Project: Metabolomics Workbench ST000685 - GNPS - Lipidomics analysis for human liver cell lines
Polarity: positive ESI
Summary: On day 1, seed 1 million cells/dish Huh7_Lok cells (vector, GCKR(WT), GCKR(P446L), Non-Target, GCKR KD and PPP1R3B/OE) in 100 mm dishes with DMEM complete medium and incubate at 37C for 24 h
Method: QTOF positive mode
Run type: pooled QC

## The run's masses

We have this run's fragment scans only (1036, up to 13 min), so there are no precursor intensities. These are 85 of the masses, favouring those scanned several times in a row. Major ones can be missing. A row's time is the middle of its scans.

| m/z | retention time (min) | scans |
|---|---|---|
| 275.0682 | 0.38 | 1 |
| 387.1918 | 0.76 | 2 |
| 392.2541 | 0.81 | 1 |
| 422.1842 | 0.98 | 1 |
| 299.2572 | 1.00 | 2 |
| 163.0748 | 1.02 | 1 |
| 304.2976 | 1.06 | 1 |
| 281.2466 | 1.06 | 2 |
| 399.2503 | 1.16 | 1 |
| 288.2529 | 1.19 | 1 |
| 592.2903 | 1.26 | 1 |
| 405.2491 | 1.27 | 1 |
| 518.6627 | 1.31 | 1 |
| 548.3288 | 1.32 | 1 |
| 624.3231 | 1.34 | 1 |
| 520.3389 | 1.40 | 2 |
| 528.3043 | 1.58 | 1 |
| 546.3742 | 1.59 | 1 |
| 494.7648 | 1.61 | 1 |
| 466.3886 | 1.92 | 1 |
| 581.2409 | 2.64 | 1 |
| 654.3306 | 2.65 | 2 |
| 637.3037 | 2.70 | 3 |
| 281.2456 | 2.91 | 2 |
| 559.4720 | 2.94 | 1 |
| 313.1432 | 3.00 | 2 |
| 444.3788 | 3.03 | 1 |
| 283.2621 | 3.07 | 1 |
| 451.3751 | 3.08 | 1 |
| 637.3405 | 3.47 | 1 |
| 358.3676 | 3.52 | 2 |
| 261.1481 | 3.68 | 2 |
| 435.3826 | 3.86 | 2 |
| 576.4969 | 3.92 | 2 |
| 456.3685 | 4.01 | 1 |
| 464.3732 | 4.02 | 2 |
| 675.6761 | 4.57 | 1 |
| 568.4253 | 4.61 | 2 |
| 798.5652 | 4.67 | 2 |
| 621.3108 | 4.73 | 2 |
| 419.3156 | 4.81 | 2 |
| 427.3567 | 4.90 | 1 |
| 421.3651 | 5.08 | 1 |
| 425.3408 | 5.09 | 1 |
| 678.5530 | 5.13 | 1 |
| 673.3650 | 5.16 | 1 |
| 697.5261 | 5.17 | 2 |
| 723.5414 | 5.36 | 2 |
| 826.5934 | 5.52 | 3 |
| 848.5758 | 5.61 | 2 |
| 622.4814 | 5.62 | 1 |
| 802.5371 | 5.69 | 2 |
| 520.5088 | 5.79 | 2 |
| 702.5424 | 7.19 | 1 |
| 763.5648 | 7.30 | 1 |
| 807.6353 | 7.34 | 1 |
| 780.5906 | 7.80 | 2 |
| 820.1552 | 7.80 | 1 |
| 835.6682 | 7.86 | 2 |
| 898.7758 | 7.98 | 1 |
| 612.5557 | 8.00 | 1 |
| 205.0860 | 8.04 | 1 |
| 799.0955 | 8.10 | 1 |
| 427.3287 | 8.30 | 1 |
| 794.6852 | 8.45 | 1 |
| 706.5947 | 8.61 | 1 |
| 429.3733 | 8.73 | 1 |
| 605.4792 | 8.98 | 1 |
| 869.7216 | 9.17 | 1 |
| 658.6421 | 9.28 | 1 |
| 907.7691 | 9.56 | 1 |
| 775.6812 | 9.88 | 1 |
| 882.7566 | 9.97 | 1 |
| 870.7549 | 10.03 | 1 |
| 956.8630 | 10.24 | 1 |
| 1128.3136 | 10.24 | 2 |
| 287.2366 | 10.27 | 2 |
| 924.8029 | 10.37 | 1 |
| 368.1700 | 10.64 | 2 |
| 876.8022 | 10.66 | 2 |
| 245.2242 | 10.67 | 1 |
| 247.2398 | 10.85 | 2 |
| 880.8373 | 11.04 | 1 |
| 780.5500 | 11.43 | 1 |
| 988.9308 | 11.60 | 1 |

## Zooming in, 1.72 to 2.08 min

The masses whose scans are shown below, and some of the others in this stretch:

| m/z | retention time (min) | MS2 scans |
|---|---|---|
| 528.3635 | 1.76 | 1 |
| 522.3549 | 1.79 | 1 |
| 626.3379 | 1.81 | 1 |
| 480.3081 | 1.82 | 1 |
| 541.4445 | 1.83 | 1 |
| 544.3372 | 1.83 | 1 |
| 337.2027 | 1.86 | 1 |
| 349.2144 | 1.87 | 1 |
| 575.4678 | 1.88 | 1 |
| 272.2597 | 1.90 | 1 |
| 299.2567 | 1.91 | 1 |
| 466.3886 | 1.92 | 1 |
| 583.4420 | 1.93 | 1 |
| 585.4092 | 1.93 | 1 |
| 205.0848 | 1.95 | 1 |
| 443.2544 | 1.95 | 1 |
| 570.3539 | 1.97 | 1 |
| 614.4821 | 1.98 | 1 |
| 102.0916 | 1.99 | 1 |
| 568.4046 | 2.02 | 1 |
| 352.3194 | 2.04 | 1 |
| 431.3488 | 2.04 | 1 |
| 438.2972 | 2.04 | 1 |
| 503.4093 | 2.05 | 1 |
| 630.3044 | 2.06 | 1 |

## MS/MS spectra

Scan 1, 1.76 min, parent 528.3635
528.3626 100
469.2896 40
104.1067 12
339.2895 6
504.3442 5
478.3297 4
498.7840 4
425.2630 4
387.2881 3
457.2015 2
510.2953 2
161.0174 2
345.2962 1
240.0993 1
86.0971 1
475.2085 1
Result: Mass differences fit C3H9N to 469.2896. By mass alone: 104.1067 C5H14NO+.

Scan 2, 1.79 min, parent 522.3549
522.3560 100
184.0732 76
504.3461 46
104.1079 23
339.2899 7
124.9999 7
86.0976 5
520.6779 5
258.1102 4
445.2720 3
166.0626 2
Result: lysophosphatidylcholine; LPC 18:1; C26H52NO7P; [M+H]+.
Peak formulas, by exact mass: 124.9999 C2H6O4P+; 184.0732 C5H15NO4P+; 339.2899 C21H39O3+; 504.3461 C26H51NO6P+ (loss of H2O); 522.3560 C26H53NO7P+ (precursor)

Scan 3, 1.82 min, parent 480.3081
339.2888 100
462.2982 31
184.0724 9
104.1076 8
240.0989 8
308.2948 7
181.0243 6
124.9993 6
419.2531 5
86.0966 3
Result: Ion formula C23H47NO7P+; adduct and structure open. Confidence 1.00. Likely class: Glycerophospholipids.
Peak formulas, by exact mass: 104.1076 C5H14NO+; 124.9993 C2H6O4P+; 184.0724 C5H15NO4P+; 240.0989 C8H19NO5P+; 308.2948 C20H38NO+; 339.2888 C21H39O3+; 419.2531 C21H40O6P+ (loss of C2H7NO); 462.2982 C23H45NO6P+ (loss of H2O)

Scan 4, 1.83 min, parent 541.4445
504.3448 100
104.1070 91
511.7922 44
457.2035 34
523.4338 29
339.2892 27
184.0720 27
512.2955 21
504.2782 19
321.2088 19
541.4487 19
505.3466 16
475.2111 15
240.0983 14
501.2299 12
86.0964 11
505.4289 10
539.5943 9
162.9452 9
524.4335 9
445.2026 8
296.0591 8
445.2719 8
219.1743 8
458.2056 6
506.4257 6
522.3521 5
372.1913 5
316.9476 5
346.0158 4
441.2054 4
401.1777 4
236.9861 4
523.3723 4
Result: Mass differences fit H2O to 523.4338. By mass alone: 104.1070 C5H14NO+, 86.0964 C5H12N+.

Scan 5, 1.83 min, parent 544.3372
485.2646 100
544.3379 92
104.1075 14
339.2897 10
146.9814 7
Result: Comes out with scan 2, and together they fit one molecule, C26H52NO7P, as [M+H]+ there and [M+Na]+ here. The ion is then C26H52NNaO7P+.
Peak formulas, by exact mass: 104.1075 C5H14NO+; 146.9814 C2H5NaO4P+; 339.2897 C21H39O3+; 485.2646 C23H43NaO7P+ (loss of C3H9N); 544.3379 C26H52NNaO7P+ (precursor)

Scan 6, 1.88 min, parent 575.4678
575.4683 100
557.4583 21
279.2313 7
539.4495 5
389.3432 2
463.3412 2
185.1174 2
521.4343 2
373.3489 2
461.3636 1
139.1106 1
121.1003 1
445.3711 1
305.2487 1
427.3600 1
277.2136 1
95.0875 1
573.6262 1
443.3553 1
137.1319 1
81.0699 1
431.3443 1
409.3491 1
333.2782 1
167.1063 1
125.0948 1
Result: Best ion formula, uncertain: C36H63O5+. Confidence 0.83.
Peak formulas, by exact mass: 121.1003 C9H13+; 139.1106 C9H15O+; 185.1174 C10H17O3+; 279.2313 C18H31O2+; 305.2487 C20H33O2+; 461.3636 C29H49O4+; 463.3412 C28H47O5+; 521.4343 C36H57O2+ (loss of 3 H2O); 557.4583 C36H61O4+ (loss of H2O); 575.4683 C36H63O5+ (precursor)

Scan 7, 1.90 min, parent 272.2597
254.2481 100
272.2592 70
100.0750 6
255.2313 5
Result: Best ion formula, uncertain: C16H34NO2+. Confidence 0.80.
Peak formulas, by exact mass: 100.0750 C5H10NO+; 254.2481 C16H32NO+ (loss of H2O); 255.2313 C16H31O2+ (loss of NH3); 272.2592 C16H34NO2+ (precursor)

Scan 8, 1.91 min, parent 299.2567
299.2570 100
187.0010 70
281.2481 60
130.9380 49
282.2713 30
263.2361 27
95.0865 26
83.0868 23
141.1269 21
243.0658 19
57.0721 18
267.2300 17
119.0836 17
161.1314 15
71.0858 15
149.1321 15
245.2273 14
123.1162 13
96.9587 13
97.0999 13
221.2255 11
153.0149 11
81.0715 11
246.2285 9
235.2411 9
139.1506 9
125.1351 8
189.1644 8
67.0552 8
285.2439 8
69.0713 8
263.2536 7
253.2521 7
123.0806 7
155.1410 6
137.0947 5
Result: Mass differences fit CH4O to 267.2300, 2 H2O to 263.2361, CH2O2 + H2O to 235.2411. By mass alone: 123.1162 C9H15+, 71.0858 C5H11+.

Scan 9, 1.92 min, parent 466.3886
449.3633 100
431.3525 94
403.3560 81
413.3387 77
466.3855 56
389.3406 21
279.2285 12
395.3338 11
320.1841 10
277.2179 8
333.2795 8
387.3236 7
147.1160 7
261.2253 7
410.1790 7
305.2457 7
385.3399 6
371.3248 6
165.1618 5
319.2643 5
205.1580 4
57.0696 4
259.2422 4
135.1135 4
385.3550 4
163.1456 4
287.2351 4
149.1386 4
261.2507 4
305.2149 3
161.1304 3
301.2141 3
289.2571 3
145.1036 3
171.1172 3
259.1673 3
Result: Ion formula C28H52NO4+; adduct and structure open. Confidence 1.00.
Peak formulas, by exact mass: 57.0696 C4H9+; 147.1160 C11H15+; 205.1580 C14H21O+; 305.2457 C20H33O2+; 319.2643 C21H35O2+; 333.2795 C22H37O2+; 387.3236 C26H43O2+; 389.3406 C26H45O2+ (loss of C2H7NO2); 403.3560 C27H47O2+ (loss of CH5NO2); 413.3387 C28H45O2+ (loss of 2 H2O + NH3); 431.3525 C28H47O3+ (loss of H2O + NH3); 449.3633 C28H49O4+ (loss of NH3); 466.3855 C28H52NO4+ (precursor)

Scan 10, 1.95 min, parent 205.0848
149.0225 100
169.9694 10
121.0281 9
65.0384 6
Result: Ion formula C12H13O3+; adduct and structure open. Confidence 0.92.
Peak formulas, by exact mass: 65.0384 C5H5+; 121.0281 C7H5O2+ (loss of C5H8O); 149.0225 C8H5O3+ (loss of C4H8)

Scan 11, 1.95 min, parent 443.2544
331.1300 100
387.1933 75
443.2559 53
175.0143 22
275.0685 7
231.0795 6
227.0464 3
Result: Ranked ion formulas (unconfirmed): C23H40O6P+, score 0.36.

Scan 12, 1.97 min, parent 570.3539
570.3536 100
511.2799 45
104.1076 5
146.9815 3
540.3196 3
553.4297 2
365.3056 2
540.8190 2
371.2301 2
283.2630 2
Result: Tentatively the lipid LPC 20:2 (C28H54NO7P, [M+Na]+). Confidence 0.51.
Peak formulas, by exact mass: 104.1076 C5H14NO+; 146.9815 C2H5NaO4P+; 365.3056 C23H41O3+; 511.2799 C25H45NaO7P+ (loss of C3H9N); 570.3536 C28H54NNaO7P+ (precursor)

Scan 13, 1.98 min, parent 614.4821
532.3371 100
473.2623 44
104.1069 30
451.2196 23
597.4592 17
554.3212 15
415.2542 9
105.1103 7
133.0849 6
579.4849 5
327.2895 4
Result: Ion formula C31H68NO10+; adduct and structure open.

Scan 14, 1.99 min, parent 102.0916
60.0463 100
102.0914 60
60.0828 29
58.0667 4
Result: Best ion formula, uncertain: C5H12NO+.

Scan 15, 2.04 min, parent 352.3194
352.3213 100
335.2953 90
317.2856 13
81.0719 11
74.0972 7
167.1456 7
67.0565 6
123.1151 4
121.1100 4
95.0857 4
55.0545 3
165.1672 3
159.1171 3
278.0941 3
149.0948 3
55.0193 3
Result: Ion formula C22H42NO2+; adduct and structure open. This scan alone may not settle the call. Confidence 0.93.
Peak formulas, by exact mass: 74.0972 C4H12N+; 335.2953 C22H39O2+ (loss of NH3); 352.3213 C22H42NO2+ (precursor)

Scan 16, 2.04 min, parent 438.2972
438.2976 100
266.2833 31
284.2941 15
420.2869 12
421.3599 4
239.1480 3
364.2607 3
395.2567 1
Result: Tentative: LPE O-16:1 (C21H44NO6P, [M+H]+).
Peak formulas, by exact mass: 266.2833 C18H36N+; 284.2941 C18H38NO+; 364.2607 C18H39NO4P+ (loss of C3H6O2); 420.2869 C21H43NO5P+ (loss of H2O); 438.2976 C21H45NO6P+ (precursor)

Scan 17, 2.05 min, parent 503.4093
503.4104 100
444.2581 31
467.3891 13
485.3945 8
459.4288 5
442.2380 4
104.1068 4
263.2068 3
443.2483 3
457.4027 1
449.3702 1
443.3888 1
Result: Mass differences fit 2 H2O to 467.3891. By mass alone: 104.1068 C5H14NO+.

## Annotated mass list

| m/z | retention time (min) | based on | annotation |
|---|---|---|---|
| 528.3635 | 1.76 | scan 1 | unknown |
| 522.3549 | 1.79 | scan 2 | LPC 18:1, C26H52NO7P [M+H]+ |
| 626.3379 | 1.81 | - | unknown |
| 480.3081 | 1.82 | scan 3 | C23H47NO7P+ |
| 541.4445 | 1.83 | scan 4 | unknown |
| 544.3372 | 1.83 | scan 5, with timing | probably [M+Na]+ of the molecule that gives 522.3549 (LPC 18:1) |
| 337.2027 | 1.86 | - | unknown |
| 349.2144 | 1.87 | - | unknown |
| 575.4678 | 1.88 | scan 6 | tentatively C36H63O5+ |
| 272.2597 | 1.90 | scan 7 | tentatively C16H34NO2+ |
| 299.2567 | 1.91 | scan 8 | unknown |
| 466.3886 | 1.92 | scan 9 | C28H52NO4+ |
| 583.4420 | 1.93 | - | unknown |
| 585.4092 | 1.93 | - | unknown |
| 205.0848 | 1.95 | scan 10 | C12H13O3+ |
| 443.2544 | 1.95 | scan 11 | unknown |
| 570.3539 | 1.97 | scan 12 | tentatively LPC 20:2, C28H54NO7P [M+Na]+ |
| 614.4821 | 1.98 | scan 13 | probably C31H68NO10+ |
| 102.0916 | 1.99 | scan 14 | tentatively C5H12NO+ |
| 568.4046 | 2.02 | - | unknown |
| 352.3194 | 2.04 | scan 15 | probably C22H42NO2+ |
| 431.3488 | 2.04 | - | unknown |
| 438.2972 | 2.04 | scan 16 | tentatively LPE O-16:1 or an isomer, C21H44NO6P [M+H]+ |
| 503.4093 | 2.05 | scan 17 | unknown |
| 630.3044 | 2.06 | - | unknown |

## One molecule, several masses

- At 1.79 min, 2 masses probably come from one molecule, LPC 18:1 (C26H52NO7P): 522.3549 [M+H]+ and 544.3372 [M+Na]+.